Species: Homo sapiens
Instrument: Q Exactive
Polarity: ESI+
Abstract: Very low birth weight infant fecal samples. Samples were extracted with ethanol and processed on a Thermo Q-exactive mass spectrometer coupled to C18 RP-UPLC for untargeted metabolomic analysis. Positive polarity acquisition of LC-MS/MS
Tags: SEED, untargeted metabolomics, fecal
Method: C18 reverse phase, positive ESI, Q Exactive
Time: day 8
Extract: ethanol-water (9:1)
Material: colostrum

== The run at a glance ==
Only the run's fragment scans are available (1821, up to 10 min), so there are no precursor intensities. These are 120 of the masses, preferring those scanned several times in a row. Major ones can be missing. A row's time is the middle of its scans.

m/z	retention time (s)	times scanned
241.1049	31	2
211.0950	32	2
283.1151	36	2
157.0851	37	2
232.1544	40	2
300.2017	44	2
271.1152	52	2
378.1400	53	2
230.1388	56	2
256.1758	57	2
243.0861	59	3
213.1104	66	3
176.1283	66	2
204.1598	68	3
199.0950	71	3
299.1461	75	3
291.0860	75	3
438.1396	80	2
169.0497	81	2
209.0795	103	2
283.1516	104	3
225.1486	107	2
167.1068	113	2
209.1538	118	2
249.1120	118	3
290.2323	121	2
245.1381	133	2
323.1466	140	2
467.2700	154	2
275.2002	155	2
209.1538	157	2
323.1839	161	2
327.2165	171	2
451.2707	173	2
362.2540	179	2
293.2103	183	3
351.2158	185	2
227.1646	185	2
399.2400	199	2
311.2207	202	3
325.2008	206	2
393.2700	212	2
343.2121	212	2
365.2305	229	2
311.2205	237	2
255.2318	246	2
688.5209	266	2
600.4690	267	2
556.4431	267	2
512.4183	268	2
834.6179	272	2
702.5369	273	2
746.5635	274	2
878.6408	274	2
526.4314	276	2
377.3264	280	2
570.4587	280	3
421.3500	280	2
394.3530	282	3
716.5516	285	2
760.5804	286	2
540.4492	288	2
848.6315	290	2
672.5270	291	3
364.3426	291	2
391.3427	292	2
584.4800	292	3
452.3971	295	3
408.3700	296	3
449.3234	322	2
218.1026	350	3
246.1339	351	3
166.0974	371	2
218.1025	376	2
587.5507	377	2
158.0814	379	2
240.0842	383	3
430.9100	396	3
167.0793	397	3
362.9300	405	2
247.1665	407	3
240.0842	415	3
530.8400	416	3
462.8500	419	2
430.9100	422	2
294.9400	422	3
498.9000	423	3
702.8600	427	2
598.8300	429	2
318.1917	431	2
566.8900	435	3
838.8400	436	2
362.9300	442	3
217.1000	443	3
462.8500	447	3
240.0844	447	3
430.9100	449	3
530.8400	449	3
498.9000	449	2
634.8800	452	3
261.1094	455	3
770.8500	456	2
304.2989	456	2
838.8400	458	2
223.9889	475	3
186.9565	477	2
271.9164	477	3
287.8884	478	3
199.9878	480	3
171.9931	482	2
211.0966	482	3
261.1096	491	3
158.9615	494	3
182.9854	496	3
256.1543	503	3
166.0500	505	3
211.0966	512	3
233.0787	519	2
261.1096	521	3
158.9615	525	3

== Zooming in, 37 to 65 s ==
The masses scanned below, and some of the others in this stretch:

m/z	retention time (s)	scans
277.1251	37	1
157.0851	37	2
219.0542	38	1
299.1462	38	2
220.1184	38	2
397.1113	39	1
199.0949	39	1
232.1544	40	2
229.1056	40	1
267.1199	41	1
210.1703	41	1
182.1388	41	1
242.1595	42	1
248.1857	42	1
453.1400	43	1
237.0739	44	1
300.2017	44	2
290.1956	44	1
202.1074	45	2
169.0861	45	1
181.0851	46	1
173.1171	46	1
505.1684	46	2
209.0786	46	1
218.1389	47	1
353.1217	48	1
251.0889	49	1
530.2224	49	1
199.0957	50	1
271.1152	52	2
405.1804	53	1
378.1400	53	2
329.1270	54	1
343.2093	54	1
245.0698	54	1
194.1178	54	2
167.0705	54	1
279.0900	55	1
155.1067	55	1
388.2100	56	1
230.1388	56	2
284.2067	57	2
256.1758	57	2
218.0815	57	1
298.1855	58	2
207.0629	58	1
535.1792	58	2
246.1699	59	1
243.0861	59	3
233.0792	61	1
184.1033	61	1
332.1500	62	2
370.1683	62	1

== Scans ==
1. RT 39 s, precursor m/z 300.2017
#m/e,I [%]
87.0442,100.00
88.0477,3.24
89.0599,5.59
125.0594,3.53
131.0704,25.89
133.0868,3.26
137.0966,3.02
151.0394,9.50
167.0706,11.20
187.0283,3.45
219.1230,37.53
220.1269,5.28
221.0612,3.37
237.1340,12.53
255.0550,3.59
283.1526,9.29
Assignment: [M+NH4]+ of C12H26O7; best candidate, uncertain: Hexaethylene glycol, OCCOCCOCCOCCOCCOCCO.
Candidates for C12H26O7 [M+NH4]+, with the chance of each: Hexaethylene glycol, OCCOCCOCCOCCOCCOCCO: 0.59; other: 0.41
Assigned peaks: 87.0442 C4H7O2+; 89.0599 C4H9O2+; 131.0704 C6H11O3+; 219.1230 C10H19O5+; 237.1340 C10H21O6+

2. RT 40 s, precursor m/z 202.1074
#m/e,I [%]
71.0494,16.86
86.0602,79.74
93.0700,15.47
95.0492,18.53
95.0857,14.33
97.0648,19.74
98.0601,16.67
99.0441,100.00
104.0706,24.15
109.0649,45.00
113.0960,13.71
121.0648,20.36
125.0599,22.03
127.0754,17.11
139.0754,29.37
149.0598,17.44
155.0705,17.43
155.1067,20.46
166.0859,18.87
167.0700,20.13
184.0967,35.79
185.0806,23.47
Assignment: The ion is C9H16NO4+.
Assigned peaks: 71.0494 C4H7O+; 86.0602 C4H8NO+; 93.0700 C7H9+; 95.0492 C6H7O+; 95.0857 C7H11+; 97.0648 C6H9O+; 98.0601 C5H8NO+; 99.0441 C5H7O2+; 104.0706 C4H10NO2+ (C5H6O2 lost); 109.0649 C7H9O+ (C2H7NO3 lost); 113.0960 C7H13O+ (C2H3NO3 lost); 121.0648 C8H9O+; 125.0599 C7H9O2+ (C2H7NO2 lost); 127.0754 C7H11O2+ (C2H5NO2 lost); 139.0754 C8H11O2+ (CH5NO2 lost); 149.0598 C9H9O2+ (2 H2O + NH3 lost); 155.0705 C8H11O3+ (CH5NO lost); 166.0859 C9H12NO2+ (2 H2O lost); 167.0700 C9H11O3+ (H2O + NH3 lost); 184.0967 C9H14NO3+ (H2O lost); 185.0806 C9H13O4+ (NH3 lost)

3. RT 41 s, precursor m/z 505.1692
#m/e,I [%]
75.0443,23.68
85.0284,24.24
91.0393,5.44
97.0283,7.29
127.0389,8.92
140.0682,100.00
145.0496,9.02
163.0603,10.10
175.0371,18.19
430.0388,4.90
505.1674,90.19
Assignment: The ion is C23H30NaO11+. This scan alone may not settle the call.

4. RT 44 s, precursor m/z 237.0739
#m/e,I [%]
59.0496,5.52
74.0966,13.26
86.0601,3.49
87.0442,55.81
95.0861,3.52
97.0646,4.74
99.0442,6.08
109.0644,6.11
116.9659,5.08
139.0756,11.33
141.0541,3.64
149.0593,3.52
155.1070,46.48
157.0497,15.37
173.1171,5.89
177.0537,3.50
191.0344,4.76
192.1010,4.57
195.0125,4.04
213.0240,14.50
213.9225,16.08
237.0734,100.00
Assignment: Best ion formula, uncertain: C10H14NaO5+. This scan alone may not settle the call.

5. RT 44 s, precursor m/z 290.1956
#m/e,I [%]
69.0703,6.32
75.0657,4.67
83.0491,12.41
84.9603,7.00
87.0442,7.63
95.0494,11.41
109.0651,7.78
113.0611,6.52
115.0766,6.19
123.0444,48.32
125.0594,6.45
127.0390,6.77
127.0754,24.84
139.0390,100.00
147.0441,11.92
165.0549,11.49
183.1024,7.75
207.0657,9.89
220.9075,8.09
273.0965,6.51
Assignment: Best ion formula, uncertain: C14H28NO5+. This scan alone may not settle the call.
Assigned peaks: 69.0703 C5H9+; 83.0491 C5H7O+; 87.0442 C4H7O2+; 95.0494 C6H7O+; 109.0651 C7H9O+; 123.0444 C7H7O2+; 125.0594 C7H9O2+; 127.0390 C6H7O3+; 127.0754 C7H11O2+; 139.0390 C7H7O3+; 147.0441 C9H7O2+

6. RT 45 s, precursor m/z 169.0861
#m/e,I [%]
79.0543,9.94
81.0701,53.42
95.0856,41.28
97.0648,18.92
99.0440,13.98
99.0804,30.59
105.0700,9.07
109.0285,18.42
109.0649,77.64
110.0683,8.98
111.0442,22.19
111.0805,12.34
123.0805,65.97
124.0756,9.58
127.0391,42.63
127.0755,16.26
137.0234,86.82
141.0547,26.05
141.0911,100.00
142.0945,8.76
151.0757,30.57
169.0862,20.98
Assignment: C9H13O3+; most likely C9H12O3 as [M+H]+. No structure assigned.
Candidates for C9H12O3 [M+H]+, with the chance of each: Epoxyoxophorone, CC1(C)CC(=O)C2OC2(C)C1=O: 0.10; 8-oxaspiro[4.5]decane-7,9-dione, O=C1CC2(CCCC2)CC(=O)O1: 0.06; other: 0.84
Assigned peaks: 79.0543 C6H7+ (C3H6O3 lost); 81.0701 C6H9+ (C3H4O3 lost); 95.0856 C7H11+ (C2H2O3 lost); 97.0648 C6H9O+ (C3H4O2 lost); 99.0440 C5H7O2+ (C4H6O lost); 99.0804 C6H11O+ (C3H2O2 lost); 105.0700 C8H9+ (CH2O2 + H2O lost); 109.0285 C6H5O2+ (C3H8O lost); 109.0649 C7H9O+ (C2H4O2 lost); 111.0442 C6H7O2+ (C3H6O lost); 111.0805 C7H11O+ (C2H2O2 lost); 123.0805 C8H11O+ (CH2O2 lost); 127.0391 C6H7O3+ (C3H6 lost); 127.0755 C7H11O2+ (C2H2O lost); 141.0547 C7H9O3+ (C2H4 lost); 141.0911 C8H13O2+ (CO lost); 151.0757 C9H11O2+ (H2O lost); 169.0862 precursor

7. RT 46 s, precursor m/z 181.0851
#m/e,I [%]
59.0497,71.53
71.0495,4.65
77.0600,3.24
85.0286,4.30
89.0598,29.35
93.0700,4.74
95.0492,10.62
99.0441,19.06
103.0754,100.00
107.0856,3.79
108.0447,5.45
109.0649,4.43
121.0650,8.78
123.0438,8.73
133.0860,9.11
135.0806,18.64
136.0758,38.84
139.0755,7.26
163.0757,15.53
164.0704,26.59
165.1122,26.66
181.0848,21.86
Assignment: Best ion formula, uncertain: C10H13O3+. This scan alone may not settle the call.

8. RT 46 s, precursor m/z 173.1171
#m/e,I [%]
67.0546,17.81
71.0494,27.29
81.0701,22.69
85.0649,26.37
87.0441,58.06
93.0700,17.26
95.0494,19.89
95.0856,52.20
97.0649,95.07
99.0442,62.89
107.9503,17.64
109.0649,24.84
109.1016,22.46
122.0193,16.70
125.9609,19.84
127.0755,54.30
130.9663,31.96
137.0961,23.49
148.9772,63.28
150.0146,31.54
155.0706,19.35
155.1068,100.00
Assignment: C9H17O3+; most likely C9H16O3 as [M+H]+. No structure assigned.
Assigned peaks: 67.0546 C5H7+; 71.0494 C4H7O+; 81.0701 C6H9+ (C3H8O3 lost); 85.0649 C5H9O+ (C4H8O2 lost); 87.0441 C4H7O2+ (C5H10O lost); 93.0700 C7H9+; 95.0494 C6H7O+; 95.0856 C7H11+ (C2H6O3 lost); 97.0649 C6H9O+ (C3H8O2 lost); 99.0442 C5H7O2+ (C4H10O lost); 109.0649 C7H9O+; 109.1016 C8H13+ (CH2O2 + H2O lost); 127.0755 C7H11O2+ (C2H6O lost); 137.0961 C9H13O+ (2 H2O lost); 155.1068 C9H15O2+ (H2O lost)

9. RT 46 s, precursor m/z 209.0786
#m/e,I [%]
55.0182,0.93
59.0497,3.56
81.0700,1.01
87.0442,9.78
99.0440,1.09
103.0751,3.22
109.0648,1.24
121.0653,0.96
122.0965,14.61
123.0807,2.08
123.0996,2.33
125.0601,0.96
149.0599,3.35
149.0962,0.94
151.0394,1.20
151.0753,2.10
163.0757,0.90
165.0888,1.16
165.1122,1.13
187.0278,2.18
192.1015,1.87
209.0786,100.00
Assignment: C9H14NaO4+; most likely C9H14O4 as [M+Na]+. No structure assigned. This ion alone may not settle the call.
Assigned peaks: 55.0182 C3H3O+; 59.0497 C3H7O+; 81.0700 C6H9+; 87.0442 C4H7O2+; 99.0440 C5H7O2+; 103.0751 C5H11O2+; 109.0648 C7H9O+; 121.0653 C8H9O+; 123.0807 C8H11O+ (CH3NaO3 lost); 125.0601 C7H9O2+ (C2H5NaO2 lost); 149.0599 C9H9O2+; 151.0753 C9H11O2+; 165.0888 C8H14NaO2+ (CO2 lost); 209.0786 precursor

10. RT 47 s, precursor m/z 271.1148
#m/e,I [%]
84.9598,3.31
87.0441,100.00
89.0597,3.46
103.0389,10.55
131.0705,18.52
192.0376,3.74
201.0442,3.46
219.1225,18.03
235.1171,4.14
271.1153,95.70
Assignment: Best ion formula, uncertain: C11H20NaO6+.
Assigned peaks: 87.0441 C4H7O2+; 103.0389 C4H7O3+; 131.0705 C6H11O3+; 219.1225 C10H19O5+ (CHNaO lost); 235.1171 C10H19O6+ (CHNa lost); 271.1153 precursor

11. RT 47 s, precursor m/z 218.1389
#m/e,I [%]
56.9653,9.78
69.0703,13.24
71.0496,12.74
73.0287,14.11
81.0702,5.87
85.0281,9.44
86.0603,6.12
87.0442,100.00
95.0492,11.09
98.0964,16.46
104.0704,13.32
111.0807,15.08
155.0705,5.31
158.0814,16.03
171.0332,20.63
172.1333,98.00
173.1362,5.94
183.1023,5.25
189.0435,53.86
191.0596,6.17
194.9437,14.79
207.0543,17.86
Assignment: The ion is C10H20NO4+.
Assigned peaks: 69.0703 C5H9+; 71.0496 C4H7O+; 73.0287 C3H5O2+; 81.0702 C6H9+; 85.0281 C4H5O2+; 86.0603 C4H8NO+; 87.0442 C4H7O2+; 95.0492 C6H7O+; 98.0964 C6H12N+; 104.0704 C4H10NO2+; 111.0807 C7H11O+; 155.0705 C8H11O3+; 158.0814 C7H12NO3+ (C3H8O lost); 172.1333 C9H18NO2+ (CH2O2 lost); 183.1023 C10H15O3+ (H2O + NH3 lost)

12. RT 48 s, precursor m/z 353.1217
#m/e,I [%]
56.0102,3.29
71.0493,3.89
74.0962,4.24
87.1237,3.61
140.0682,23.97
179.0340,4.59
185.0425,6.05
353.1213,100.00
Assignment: Best ion formula, uncertain: C15H22NaO8+. This scan alone may not settle the call.

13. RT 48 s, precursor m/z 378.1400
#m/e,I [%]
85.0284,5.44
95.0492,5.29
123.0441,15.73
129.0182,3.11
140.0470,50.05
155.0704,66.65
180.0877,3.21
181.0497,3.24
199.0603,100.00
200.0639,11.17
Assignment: Glucosyringic acid, COc1cc(C(=O)O)cc(OC)c1OC1OC(CO)C(O)C(O)C1O or a close isomer (C15H20O10, [M+NH4]+). Class: Tannins.
Candidates for C15H20O10 [M+NH4]+, with the chance of each: Glucosyringic acid, COc1cc(C(=O)O)cc(OC)c1OC1OC(CO)C(O)C(O)C1O: 0.40; Benzoic acid + 1O, 2MeO, O-Hex, COc1cc(C(=O)OC2OC(CO)C(O)C(O)C2O)cc(OC)c1O: 0.12; other: 0.48
Assigned peaks: 85.0284 C4H5O2+; 95.0492 C6H7O+; 123.0441 C7H7O2+; 140.0470 C7H8O3+•; 155.0704 C8H11O3+; 199.0603 C9H11O5+

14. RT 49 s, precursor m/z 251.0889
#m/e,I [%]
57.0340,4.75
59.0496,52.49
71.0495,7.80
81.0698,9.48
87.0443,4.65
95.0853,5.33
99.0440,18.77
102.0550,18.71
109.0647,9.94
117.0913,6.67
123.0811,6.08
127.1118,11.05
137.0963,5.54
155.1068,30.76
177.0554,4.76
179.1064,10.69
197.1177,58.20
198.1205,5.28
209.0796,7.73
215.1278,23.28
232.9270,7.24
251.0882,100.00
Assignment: Best ion formula, uncertain: C11H16NaO5+. This ion alone may not settle the call.
Assigned peaks: 57.0340 C3H5O+; 59.0496 C3H7O+; 71.0495 C4H7O+; 81.0698 C6H9+; 87.0443 C4H7O2+; 95.0853 C7H11+; 99.0440 C5H7O2+; 109.0647 C7H9O+; 117.0913 C6H13O2+; 123.0811 C8H11O+; 127.1118 C8H15O+; 137.0963 C9H13O+; 155.1068 C9H15O2+ (C2HNaO3 lost); 177.0554 C10H9O3+; 209.0796 C9H14NaO4+ (C2H2O lost); 251.0882 precursor

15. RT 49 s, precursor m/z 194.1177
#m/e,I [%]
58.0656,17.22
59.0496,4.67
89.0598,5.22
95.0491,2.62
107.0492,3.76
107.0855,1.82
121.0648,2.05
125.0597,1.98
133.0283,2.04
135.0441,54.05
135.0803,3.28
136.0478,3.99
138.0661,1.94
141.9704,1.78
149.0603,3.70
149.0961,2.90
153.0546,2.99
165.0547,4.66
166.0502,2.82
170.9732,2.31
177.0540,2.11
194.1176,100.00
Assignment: C11H16NO2+; most likely C11H15NO2 as [M+H]+. No structure assigned.
Assigned peaks: 58.0656 C3H8N+; 59.0496 C3H7O+; 95.0491 C6H7O+ (C5H9NO lost); 107.0492 C7H7O+ (C4H9NO lost); 135.0441 C8H7O2+ (C3H9N lost); 135.0803 C9H11O+ (C2H5NO lost); 149.0603 C9H9O2+ (C2H7N lost); 149.0961 C10H13O+ (CH3NO lost); 194.1176 precursor

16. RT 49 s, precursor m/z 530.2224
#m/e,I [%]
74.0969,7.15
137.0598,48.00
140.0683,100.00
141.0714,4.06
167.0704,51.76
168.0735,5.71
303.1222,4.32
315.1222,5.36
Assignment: The ion is C24H36NO12+. This scan alone may not settle the call. Some main peaks are unassigned, so the spectrum may be mixed.

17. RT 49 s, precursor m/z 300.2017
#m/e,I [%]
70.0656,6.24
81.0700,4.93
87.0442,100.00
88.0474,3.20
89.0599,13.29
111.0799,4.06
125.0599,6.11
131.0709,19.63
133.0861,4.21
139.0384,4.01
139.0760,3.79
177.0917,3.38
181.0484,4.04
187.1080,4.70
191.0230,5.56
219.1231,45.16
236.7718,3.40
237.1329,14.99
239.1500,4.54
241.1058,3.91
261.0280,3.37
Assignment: [M+NH4]+ of C12H26O7; best candidate, uncertain: Hexaethylene glycol, OCCOCCOCCOCCOCCOCCO.
Candidates for C12H26O7 [M+NH4]+, with the chance of each: Hexaethylene glycol, OCCOCCOCCOCCOCCOCCO: 0.59; other: 0.41
Assigned peaks: 81.0700 C6H9+; 87.0442 C4H7O2+; 89.0599 C4H9O2+; 111.0799 C7H11O+; 125.0599 C7H9O2+; 131.0709 C6H11O3+; 133.0861 C6H13O3+; 139.0384 C7H7O3+; 219.1231 C10H19O5+; 237.1329 C10H21O6+; 239.1500 C10H23O6+ (C2H7NO lost)

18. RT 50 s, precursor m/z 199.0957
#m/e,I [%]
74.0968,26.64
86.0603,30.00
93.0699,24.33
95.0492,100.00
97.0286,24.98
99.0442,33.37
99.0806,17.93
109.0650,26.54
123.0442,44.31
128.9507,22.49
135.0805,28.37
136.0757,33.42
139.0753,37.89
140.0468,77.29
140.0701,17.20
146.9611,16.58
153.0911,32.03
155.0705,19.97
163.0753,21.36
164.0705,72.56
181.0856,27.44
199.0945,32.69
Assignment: C10H15O4+; most likely C10H14O4 as [M+H]+. No structure assigned.
Assigned peaks: 93.0699 C7H9+; 95.0492 C6H7O+; 97.0286 C5H5O2+; 99.0442 C5H7O2+; 99.0806 C6H11O+; 109.0650 C7H9O+ (C3H6O3 lost); 123.0442 C7H7O2+ (C3H8O2 lost); 135.0805 C9H11O+ (CH2O2 + H2O lost); 139.0753 C8H11O2+ (C2H4O2 lost); 140.0468 C7H8O3+•; 153.0911 C9H13O2+ (CH2O2 lost); 155.0705 C8H11O3+ (C2H4O lost); 163.0753 C10H11O2+ (2 H2O lost); 181.0856 C10H13O3+ (H2O lost); 199.0945 precursor

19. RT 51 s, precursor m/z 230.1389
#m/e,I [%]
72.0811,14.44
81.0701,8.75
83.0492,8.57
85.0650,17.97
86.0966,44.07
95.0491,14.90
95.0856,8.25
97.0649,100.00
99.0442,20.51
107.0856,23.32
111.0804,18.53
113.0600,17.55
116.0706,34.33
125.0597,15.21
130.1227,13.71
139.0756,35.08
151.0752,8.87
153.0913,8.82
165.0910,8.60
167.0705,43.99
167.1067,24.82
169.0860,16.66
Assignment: The ion is C11H20NO4+.
Assigned peaks: 81.0701 C6H9+; 83.0492 C5H7O+; 85.0650 C5H9O+; 95.0491 C6H7O+; 95.0856 C7H11+; 97.0649 C6H9O+; 99.0442 C5H7O2+; 107.0856 C8H11+; 111.0804 C7H11O+; 113.0600 C6H9O2+; 125.0597 C7H9O2+; 139.0756 C8H11O2+ (C3H9NO2 lost); 151.0752 C9H11O2+; 153.0913 C9H13O2+ (C2H7NO2 lost); 165.0910 C10H13O2+; 167.0705 C9H11O3+; 167.1067 C10H15O2+ (CH5NO2 lost); 169.0860 C9H13O3+ (C2H7NO lost)

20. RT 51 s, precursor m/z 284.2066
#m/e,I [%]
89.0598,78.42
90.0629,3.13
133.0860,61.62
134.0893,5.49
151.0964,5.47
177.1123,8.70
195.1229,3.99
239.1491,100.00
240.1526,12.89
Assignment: [M+NH4]+ of C12H26O6; best candidate, uncertain: 3,6,9,12,15-Pentaoxaheptadecan-1-ol, CCOCCOCCOCCOCCOCCO. Class: Organooxygen compounds.
Candidates for C12H26O6 [M+NH4]+, with the chance of each: 3,6,9,12,15-Pentaoxaheptadecan-1-ol, CCOCCOCCOCCOCCOCCO: 0.55; other: 0.45
Assigned peaks: 89.0598 C4H9O2+; 133.0860 C6H13O3+; 151.0964 C6H15O4+; 239.1491 C10H23O6+ (C2H7N lost)

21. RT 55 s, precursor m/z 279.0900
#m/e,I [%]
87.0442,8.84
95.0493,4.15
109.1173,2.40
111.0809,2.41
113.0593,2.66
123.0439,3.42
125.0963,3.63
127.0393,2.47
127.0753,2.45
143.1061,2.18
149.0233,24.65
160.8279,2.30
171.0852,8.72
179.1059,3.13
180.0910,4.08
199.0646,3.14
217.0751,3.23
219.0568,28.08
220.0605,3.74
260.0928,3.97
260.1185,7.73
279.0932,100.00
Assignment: Low-mass fragments fit 127.0753 C7H11O2+, 127.0393 C6H7O3+, 125.0963 C8H13O+, 111.0809 C7H11O+, 95.0493 C6H7O+, 87.0442 C4H7O2+.

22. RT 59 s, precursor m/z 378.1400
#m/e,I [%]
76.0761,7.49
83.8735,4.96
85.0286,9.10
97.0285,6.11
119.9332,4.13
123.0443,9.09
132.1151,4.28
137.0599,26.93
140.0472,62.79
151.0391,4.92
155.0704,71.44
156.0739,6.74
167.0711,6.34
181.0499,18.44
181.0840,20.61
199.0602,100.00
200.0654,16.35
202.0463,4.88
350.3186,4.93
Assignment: The ion is C15H24NO10+.
Assigned peaks: 85.0286 C4H5O2+; 97.0285 C5H5O2+; 123.0443 C7H7O2+; 137.0599 C8H9O2+; 140.0472 C7H8O3+•; 151.0391 C8H7O3+; 155.0704 C8H11O3+; 167.0711 C9H11O3+; 181.0499 C9H9O4+; 199.0602 C9H11O5+

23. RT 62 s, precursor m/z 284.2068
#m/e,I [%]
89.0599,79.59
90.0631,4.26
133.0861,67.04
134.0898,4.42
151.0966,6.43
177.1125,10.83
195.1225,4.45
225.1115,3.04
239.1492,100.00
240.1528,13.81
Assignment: [M+NH4]+ of C12H26O6; best candidate, uncertain: 3,6,9,12,15-Pentaoxaheptadecan-1-ol, CCOCCOCCOCCOCCOCCO. Class: Organooxygen compounds.
Candidates for C12H26O6 [M+NH4]+, with the chance of each: 3,6,9,12,15-Pentaoxaheptadecan-1-ol, CCOCCOCCOCCOCCOCCO: 0.55; other: 0.45
Assigned peaks: 89.0599 C4H9O2+; 133.0861 C6H13O3+; 151.0966 C6H15O4+; 195.1225 C8H19O5+ (C4H11NO lost); 239.1492 C10H23O6+ (C2H7N lost)

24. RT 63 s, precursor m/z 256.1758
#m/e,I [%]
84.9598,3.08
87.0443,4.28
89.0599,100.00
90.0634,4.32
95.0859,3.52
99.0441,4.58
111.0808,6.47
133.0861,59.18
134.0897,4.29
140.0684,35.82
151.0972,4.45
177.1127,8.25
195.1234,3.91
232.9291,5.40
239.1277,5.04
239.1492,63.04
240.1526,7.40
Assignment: [M+NH4]+ of C10H22O6, probably pentaethylene glycol, OCCOCCOCCOCCOCCO. Class: Organooxygen compounds.
Candidates for C10H22O6 [M+NH4]+, with the chance of each: pentaethylene glycol, OCCOCCOCCOCCOCCO: 0.81; other: 0.19
Assigned peaks: 87.0443 C4H7O2+; 89.0599 C4H9O2+; 99.0441 C5H7O2+; 111.0808 C7H11O+; 133.0861 C6H13O3+; 151.0972 C6H15O4+; 177.1127 C8H17O4+; 239.1492 C10H23O6+ (NH3 lost)

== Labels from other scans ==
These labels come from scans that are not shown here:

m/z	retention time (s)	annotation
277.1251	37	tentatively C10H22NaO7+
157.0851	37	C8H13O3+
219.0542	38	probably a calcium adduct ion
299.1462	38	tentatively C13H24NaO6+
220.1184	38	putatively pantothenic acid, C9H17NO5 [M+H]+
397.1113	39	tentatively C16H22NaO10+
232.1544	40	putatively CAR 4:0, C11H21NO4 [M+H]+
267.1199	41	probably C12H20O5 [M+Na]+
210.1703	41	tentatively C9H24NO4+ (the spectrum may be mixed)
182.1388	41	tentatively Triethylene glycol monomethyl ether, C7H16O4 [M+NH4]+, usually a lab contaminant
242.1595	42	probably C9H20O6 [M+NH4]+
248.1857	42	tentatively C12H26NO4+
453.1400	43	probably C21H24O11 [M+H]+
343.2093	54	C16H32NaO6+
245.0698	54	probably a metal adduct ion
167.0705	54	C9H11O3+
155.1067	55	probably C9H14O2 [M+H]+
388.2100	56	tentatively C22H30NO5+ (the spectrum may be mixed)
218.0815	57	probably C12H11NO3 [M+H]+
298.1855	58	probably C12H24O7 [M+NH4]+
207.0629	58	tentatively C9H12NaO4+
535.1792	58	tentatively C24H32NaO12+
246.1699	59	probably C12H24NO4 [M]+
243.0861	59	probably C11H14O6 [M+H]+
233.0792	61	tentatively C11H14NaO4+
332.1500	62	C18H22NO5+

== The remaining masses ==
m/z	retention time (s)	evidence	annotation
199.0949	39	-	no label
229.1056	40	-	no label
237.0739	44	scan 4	tentatively C10H14NaO5+
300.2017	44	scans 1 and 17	tentatively Hexaethylene glycol, C12H26O7 [M+NH4]+, usually a lab contaminant
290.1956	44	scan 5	tentatively C14H28NO5+
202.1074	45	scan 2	C9H16NO4+
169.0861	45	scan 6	probably C9H12O3 [M+H]+
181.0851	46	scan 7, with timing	probably [M+H-H2O]+ of the molecule that gives 199.0957 (C10H14O4)
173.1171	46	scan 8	probably C9H16O3 [M+H]+
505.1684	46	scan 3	probably C23H30NaO11+
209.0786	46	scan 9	probably C9H14O4 [M+Na]+
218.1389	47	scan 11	C10H20NO4+
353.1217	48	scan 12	tentatively C15H22NaO8+
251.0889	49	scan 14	tentatively C11H16NaO5+
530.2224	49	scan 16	probably C24H36NO12+ (the spectrum may be mixed)
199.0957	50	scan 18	probably C10H14O4 [M+H]+
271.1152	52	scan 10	tentatively C11H20NaO6+
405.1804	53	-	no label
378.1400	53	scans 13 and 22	Glucosyringic acid or an isomer, C15H20O10 [M+NH4]+
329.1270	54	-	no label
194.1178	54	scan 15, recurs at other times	probably C11H15NO2 [M+H]+ (perhaps background, or a peak's tail)
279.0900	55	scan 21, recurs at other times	no label (perhaps background, or a peak's tail)
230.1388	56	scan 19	C11H20NO4+
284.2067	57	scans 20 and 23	tentatively 3,6,9,12,15-Pentaoxaheptadecan-1-ol, C12H26O6 [M+NH4]+, usually a lab contaminant
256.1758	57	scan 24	likely pentaethylene glycol, C10H22O6 [M+NH4]+, usually a lab contaminant
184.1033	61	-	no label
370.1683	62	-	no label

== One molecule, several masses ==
- At 50 s, 2 masses probably come from one molecule, C10H14O4: 199.0957 [M+H]+ and 181.0851 [M+H-H2O]+.